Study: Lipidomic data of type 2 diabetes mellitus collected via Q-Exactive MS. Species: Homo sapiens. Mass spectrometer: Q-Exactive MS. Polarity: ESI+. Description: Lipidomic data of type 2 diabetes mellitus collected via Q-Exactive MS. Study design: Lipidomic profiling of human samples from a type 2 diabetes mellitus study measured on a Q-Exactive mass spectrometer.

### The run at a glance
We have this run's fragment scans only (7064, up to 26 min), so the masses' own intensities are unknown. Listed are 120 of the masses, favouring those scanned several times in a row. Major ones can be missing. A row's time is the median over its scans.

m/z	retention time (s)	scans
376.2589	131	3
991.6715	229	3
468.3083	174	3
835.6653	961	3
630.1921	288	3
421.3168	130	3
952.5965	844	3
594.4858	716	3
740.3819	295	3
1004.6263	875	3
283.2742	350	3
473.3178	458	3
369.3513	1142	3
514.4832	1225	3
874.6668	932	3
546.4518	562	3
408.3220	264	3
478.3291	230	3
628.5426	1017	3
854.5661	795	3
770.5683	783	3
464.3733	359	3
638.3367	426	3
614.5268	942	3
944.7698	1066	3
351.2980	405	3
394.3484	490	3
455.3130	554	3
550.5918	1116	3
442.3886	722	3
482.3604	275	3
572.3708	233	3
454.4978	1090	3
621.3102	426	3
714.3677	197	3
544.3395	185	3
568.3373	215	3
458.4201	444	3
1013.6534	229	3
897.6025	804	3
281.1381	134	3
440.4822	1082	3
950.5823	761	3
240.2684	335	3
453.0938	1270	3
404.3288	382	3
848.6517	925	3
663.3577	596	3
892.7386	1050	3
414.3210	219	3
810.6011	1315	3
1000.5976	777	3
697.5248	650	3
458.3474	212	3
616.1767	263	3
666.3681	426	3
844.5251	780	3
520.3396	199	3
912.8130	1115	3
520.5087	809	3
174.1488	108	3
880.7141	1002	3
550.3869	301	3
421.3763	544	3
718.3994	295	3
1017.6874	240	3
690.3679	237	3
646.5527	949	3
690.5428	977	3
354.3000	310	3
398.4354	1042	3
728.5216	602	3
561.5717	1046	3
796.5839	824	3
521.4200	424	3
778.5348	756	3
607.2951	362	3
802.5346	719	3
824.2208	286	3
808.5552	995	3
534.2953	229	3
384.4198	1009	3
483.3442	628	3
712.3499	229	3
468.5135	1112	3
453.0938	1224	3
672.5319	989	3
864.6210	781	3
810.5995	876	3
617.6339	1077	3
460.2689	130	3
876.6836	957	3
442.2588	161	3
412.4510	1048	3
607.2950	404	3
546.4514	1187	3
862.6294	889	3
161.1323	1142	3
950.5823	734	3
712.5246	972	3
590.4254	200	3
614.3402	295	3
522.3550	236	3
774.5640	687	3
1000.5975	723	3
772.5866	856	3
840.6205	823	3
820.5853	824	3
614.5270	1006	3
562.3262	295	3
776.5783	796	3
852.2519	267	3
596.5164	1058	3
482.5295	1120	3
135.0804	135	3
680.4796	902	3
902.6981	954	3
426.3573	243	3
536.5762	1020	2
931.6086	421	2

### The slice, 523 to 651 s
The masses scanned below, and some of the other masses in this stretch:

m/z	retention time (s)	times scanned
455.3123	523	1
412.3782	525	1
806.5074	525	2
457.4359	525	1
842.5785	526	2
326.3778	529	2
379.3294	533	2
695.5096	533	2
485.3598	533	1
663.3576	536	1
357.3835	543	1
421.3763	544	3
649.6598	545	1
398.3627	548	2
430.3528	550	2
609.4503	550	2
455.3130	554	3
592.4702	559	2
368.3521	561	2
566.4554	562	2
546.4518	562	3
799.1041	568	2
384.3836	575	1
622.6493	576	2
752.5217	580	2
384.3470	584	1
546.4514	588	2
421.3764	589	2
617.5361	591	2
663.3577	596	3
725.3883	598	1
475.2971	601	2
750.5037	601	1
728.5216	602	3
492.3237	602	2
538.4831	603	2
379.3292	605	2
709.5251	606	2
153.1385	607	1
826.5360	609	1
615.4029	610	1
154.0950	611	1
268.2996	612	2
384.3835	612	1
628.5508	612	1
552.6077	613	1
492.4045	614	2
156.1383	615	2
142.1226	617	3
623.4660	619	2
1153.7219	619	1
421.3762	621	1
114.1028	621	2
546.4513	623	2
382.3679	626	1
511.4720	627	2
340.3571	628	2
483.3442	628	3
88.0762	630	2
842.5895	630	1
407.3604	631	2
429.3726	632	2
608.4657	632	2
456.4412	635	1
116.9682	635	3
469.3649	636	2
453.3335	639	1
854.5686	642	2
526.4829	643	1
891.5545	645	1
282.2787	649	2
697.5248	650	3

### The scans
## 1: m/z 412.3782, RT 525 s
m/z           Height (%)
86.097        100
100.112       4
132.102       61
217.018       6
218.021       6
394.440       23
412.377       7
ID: The ion is C25H50NO3+. Class: Carboxylic acids and derivatives.
Peaks:
  m/z 86.097 C5H12N+
  m/z 100.112 C6H14N+
  m/z 132.102 C6H14NO2+
  m/z 412.377 C25H50NO3+ precursor

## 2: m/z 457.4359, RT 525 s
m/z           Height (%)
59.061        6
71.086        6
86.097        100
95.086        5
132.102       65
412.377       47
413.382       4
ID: Ion C27H57N2O3+, likely [M+NH4]+ of C27H53NO3; structure open. Class: Carboxylic acids and derivatives.
Candidates for C27H53NO3 [M+NH4]+, with the chance of each:
  2-(henicosanoylamino)-4-methylpentanoic acid, CCCCCCCCCCCCCCCCCCCCC(=O)NC(CC(C)C)C(=O)O (in silico) (17%)
  2-(henicosanoylamino)-3-methylpentanoic acid, CCCCCCCCCCCCCCCCCCCCC(=O)NC(C(=O)O)C(C)CC (in silico) (3%)
  none of these (80%)
Peaks:
  m/z 59.061 C2H7N2+
  m/z 71.086 C5H11+
  m/z 86.097 C5H12N+
  m/z 95.086 C7H11+
  m/z 132.102 C6H14NO2+

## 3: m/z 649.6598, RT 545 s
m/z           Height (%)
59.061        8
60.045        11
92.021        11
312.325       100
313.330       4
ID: Best ion formula, uncertain: C42H85N2O2+.

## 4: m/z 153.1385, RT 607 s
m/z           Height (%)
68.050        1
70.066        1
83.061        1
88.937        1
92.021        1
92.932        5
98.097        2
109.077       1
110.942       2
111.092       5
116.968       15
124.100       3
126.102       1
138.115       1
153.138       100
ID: The ion is C9H17N2+.

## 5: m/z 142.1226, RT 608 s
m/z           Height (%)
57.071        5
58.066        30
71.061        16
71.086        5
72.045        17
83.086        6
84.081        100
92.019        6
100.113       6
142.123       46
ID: Ion C8H16NO+, likely [M+H]+ of C8H15NO; structure open.
Peaks:
  m/z 57.071 C4H9+
  m/z 58.066 C3H8N+
  m/z 71.086 C5H11+
  m/z 72.045 C3H6NO+
  m/z 83.086 C6H11+
  m/z 84.081 C5H10N+
  m/z 100.113 C6H14N+
  m/z 142.123 C8H16NO+ precursor

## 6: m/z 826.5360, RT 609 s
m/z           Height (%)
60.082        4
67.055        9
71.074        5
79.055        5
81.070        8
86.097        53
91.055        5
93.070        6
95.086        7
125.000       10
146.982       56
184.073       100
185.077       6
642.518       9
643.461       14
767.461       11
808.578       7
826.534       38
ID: Best ion formula, uncertain: C46H78NNaO8P+. Class: Glycerophospholipids.
Peaks:
  m/z 60.082 C3H10N+
  m/z 67.055 C5H7+
  m/z 79.055 C6H7+
  m/z 81.070 C6H9+
  m/z 86.097 C5H12N+
  m/z 91.055 C7H7+
  m/z 93.070 C7H9+
  m/z 95.086 C7H11+
  m/z 146.982 C2H5NaO4P+
  m/z 826.534 C46H78NNaO8P+ precursor

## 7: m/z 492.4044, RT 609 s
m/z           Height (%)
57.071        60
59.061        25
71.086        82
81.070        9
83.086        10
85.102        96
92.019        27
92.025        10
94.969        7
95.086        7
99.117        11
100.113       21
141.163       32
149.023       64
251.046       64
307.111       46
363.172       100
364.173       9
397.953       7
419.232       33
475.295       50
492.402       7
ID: Best ion formula, uncertain: C30H54NO4+.
Peaks:
  m/z 57.071 C4H9+
  m/z 71.086 C5H11+
  m/z 81.070 C6H9+
  m/z 83.086 C6H11+
  m/z 85.102 C6H13+
  m/z 92.025 C6H4O+•
  m/z 95.086 C7H11+
  m/z 99.117 C7H15+
  m/z 141.163 C10H21+
  m/z 149.023 C8H5O3+
  m/z 492.402 C30H54NO4+ precursor

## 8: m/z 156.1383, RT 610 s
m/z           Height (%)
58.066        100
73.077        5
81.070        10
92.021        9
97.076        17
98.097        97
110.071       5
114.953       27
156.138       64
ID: Tentatively Triacetonamine, CC1(C)CC(=O)CC(C)(C)N1 (C9H17NO, [M+H]+).
Candidates for C9H17NO [M+H]+, with the chance of each:
  Triacetonamine, CC1(C)CC(=O)CC(C)(C)N1 (65%)
  none of these (35%)
Peaks:
  m/z 58.066 C3H8N+
  m/z 81.070 C6H9+
  m/z 98.097 C6H12N+
  m/z 156.138 C9H18NO+ precursor

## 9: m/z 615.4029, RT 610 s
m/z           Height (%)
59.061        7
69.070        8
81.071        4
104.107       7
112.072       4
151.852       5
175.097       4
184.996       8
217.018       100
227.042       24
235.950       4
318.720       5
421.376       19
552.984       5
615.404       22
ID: By mass alone: 104.107 C5H14NO+, 69.070 C5H9+.

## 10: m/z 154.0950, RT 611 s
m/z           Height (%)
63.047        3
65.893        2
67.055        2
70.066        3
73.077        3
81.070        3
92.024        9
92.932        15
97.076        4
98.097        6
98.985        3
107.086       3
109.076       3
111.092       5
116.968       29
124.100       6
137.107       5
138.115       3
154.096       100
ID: By mass alone: 73.077 C3H9N2+.

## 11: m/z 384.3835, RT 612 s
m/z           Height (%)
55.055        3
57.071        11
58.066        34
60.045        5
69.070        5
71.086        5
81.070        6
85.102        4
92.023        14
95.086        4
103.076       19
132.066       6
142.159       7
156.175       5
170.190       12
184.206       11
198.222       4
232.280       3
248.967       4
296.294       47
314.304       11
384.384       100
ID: The ion is C24H50NO2+.
Peaks:
  m/z 55.055 C4H7+
  m/z 57.071 C4H9+
  m/z 58.066 C3H8N+
  m/z 60.045 C2H6NO+
  m/z 69.070 C5H9+
  m/z 71.086 C5H11+
  m/z 81.070 C6H9+
  m/z 85.102 C6H13+
  m/z 95.086 C7H11+
  m/z 103.076 C5H11O2+
  m/z 142.159 C9H20N+
  m/z 156.175 C10H22N+
  m/z 170.190 C11H24N+
  m/z 184.206 C12H26N+
  m/z 198.222 C13H28N+
  m/z 384.384 C24H50NO2+ precursor

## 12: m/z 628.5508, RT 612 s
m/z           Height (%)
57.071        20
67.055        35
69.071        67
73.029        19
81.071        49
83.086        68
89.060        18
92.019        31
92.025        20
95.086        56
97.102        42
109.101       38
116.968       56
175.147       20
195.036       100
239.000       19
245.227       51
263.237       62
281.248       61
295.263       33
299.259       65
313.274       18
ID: Ion C37H74NO6+, likely [M+NH4]+ of C37H70O6; structure open.
Peaks:
  m/z 57.071 C4H9+
  m/z 67.055 C5H7+
  m/z 69.071 C5H9+
  m/z 73.029 C3H5O2+
  m/z 81.071 C6H9+
  m/z 83.086 C6H11+
  m/z 95.086 C7H11+
  m/z 97.102 C7H13+
  m/z 109.101 C8H13+
  m/z 245.227 C18H29+
  m/z 281.248 C18H33O2+
  m/z 295.263 C19H35O2+
  m/z 299.259 C18H35O3+
  m/z 313.274 C19H37O3+

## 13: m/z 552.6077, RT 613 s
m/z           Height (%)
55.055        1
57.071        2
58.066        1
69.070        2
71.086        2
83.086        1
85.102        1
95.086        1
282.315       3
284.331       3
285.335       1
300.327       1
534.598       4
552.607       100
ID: Ion C37H78NO+, likely [M+H]+ of C37H77NO; structure open.
Candidates for C37H77NO [M+H]+, with the chance of each:
  CCCCCCCCCCCCCCCCCCN(C)CC(O)CCCCCCCCCCCCCCCC (in silico) (12%)
  none of these (88%)
Peaks:
  m/z 55.055 C4H7+
  m/z 57.071 C4H9+
  m/z 58.066 C3H8N+
  m/z 69.070 C5H9+
  m/z 71.086 C5H11+
  m/z 83.086 C6H11+
  m/z 85.102 C6H13+
  m/z 95.086 C7H11+
  m/z 300.327 C19H42NO+
  m/z 534.598 C37H76N+
  m/z 552.607 C37H78NO+ precursor

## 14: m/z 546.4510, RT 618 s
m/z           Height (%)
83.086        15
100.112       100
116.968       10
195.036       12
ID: Ranked ion formulas (unconfirmed): C34H60NO4+, score 0.83. Under C34H60NO4+: peaks explained: 100.112 C6H14N+, 83.086 C6H11+.

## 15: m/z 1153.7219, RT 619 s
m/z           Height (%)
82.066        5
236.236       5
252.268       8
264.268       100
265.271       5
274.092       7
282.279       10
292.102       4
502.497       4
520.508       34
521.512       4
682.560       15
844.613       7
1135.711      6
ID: The ion is C57H105N2O21+. This scan alone may not settle the call.

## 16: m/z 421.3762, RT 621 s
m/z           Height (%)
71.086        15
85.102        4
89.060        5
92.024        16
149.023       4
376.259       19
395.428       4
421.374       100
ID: By mass alone: 92.024 C4H2N3+, 89.060 C4H9O2+, 85.102 C6H13+, 71.086 C5H11+. Commonly read as 89.060 (polyethylene glycol unit), though other structures fit.

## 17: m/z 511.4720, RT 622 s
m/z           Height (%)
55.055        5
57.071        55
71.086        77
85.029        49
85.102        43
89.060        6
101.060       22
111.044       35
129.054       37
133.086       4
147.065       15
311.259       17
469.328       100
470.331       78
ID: The ion is C32H63O4+. Class: Fatty Acyls.
Peaks:
  m/z 55.055 C4H7+
  m/z 57.071 C4H9+
  m/z 71.086 C5H11+
  m/z 85.029 C4H5O2+
  m/z 85.102 C6H13+
  m/z 101.060 C5H9O2+
  m/z 111.044 C6H7O2+
  m/z 129.054 C6H9O3+
  m/z 147.065 C6H11O4+
  m/z 311.259 C19H35O3+

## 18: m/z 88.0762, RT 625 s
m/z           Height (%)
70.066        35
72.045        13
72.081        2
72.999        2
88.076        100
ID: Ion C4H10NO+, likely [M+H]+ of C4H9NO; structure open.
Peaks:
  m/z 70.066 C4H8N+
  m/z 72.045 C3H6NO+
  m/z 88.076 C4H10NO+ precursor

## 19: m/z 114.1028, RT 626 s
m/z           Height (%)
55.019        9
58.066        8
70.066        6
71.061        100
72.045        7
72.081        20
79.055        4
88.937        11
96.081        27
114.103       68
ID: Ion C5H12N3+, likely [M+H]+ of C5H11N3; structure open.
Peaks:
  m/z 58.066 C3H8N+
  m/z 70.066 C4H8N+
  m/z 71.061 C3H7N2+
  m/z 72.081 C4H10N+
  m/z 114.103 C5H12N3+ precursor

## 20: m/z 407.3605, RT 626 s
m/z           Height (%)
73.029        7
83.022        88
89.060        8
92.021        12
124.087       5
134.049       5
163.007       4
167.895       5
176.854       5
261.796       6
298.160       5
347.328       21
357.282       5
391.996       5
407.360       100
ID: By mass alone: 89.060 C4H9O2+, 73.029 C3H5O2+.

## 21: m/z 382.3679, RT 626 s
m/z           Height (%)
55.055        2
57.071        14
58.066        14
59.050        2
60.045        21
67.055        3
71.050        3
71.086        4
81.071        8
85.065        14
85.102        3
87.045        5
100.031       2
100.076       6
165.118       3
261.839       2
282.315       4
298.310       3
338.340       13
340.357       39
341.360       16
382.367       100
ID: By mass alone: 100.076 C5H10NO+, 87.045 C4H7O2+, 85.102 C6H13+, 85.065 C5H9O+, 81.071 C6H9+, 71.086 C5H11+, 71.050 C4H7O+, 67.055 C5H7+, 58.066 C3H8N+, 57.071 C4H9+.

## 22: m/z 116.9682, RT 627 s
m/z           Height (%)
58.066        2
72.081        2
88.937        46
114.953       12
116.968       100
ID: Reads as inorganic or metal-containing ion.

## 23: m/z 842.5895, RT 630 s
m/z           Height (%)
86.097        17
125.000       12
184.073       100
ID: A weak lead: PC 38:4;O2, C46H84NO10P, [M+H]+.
Peaks:
  m/z 86.097 C5H12N+
  m/z 125.000 C2H6O4P+
  m/z 184.073 C5H15NO4P+

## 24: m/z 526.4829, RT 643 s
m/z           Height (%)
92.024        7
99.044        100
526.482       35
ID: Precursor ion composition C32H64NO4+; no structure assigned.
Peaks:
  m/z 99.044 C5H7O2+
  m/z 526.482 C32H64NO4+ precursor

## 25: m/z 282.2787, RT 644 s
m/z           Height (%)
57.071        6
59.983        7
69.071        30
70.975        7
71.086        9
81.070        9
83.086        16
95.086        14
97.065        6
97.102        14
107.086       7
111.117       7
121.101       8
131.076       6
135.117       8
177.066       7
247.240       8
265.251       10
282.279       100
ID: The ion is C18H36NO+. Class: Fatty Acyls.
Peaks:
  m/z 57.071 C4H9+
  m/z 69.071 C5H9+
  m/z 71.086 C5H11+
  m/z 81.070 C6H9+
  m/z 83.086 C6H11+
  m/z 95.086 C7H11+
  m/z 97.065 C6H9O+
  m/z 97.102 C7H13+
  m/z 107.086 C8H11+
  m/z 111.117 C8H15+
  m/z 121.101 C9H13+
  m/z 135.117 C10H15+
  m/z 282.279 C18H36NO+ precursor

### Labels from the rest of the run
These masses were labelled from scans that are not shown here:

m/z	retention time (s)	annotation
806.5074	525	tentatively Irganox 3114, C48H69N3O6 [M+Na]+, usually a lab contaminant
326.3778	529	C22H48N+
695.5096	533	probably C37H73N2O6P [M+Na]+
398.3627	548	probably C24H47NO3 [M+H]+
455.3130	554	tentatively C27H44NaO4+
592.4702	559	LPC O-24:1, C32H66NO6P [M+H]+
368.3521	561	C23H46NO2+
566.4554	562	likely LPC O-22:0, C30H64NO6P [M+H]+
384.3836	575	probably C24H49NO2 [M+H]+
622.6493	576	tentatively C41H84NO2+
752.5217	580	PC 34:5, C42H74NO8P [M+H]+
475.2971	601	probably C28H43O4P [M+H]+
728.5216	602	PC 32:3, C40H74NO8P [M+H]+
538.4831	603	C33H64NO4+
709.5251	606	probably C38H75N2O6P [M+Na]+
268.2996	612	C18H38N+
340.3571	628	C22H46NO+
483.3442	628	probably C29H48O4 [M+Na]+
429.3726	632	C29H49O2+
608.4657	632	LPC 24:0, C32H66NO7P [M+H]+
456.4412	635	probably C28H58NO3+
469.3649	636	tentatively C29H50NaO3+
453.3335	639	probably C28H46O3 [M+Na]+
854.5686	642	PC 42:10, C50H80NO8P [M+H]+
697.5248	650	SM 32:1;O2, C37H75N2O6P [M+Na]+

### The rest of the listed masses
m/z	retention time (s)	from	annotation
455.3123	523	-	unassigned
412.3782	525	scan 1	C25H50NO3+
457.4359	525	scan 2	probably C27H53NO3 [M+NH4]+
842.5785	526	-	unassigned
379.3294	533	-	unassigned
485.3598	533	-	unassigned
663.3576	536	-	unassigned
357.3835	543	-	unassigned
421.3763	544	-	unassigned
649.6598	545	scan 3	tentatively C42H85N2O2+
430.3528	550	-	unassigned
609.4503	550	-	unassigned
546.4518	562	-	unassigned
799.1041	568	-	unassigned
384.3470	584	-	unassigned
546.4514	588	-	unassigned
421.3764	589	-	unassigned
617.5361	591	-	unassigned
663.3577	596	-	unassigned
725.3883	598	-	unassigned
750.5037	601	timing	probably [M+Na]+ of the molecule that gives 728.5216 (PC 32:3)
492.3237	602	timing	probably [M+NH4]+ of the molecule that gives 475.2971 (C28H43O4P)
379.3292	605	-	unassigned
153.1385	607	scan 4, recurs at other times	probably C9H17N2+ (perhaps background, or a peak's tail)
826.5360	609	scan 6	tentatively C46H78NNaO8P+
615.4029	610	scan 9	unassigned
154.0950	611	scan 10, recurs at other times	unassigned (perhaps background, or a peak's tail)
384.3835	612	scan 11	C24H50NO2+
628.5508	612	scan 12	probably C37H70O6 [M+NH4]+
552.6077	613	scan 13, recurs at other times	probably C37H77NO [M+H]+ (perhaps background, or a peak's tail)
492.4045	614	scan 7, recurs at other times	tentatively C30H54NO4+ (perhaps background, or a peak's tail)
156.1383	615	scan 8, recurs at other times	tentatively Triacetonamine, C9H17NO [M+H]+, usually a lab contaminant (perhaps background, or a peak's tail)
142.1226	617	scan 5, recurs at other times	probably C8H15NO [M+H]+ (perhaps background, or a peak's tail)
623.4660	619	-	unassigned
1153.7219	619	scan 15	probably C57H105N2O21+
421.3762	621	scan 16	unassigned
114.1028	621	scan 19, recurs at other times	probably C5H11N3 [M+H]+ (perhaps background, or a peak's tail)
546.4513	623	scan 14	unassigned
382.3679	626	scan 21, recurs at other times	unassigned (perhaps background, or a peak's tail)
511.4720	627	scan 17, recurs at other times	C32H63O4+ (perhaps background, or a peak's tail)
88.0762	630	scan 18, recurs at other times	probably C4H9NO [M+H]+ (perhaps background, or a peak's tail)
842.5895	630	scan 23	tentatively PC 38:4;O2, C46H84NO10P [M+H]+
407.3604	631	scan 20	unassigned
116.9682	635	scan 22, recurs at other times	probably an inorganic or metal-containing ion (perhaps background, or a peak's tail)
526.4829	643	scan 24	C32H64NO4+
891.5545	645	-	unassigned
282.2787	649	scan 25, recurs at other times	C18H36NO+ (perhaps background, or a peak's tail)

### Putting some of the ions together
- At 601 s, 2 masses probably come from one molecule, C28H43O4P: 475.2971 [M+H]+ and 492.3237 [M+NH4]+.
- At 602 s, 2 masses probably come from one molecule, PC 32:3 (C40H74NO8P): 728.5216 [M+H]+ and 750.5037 [M+Na]+.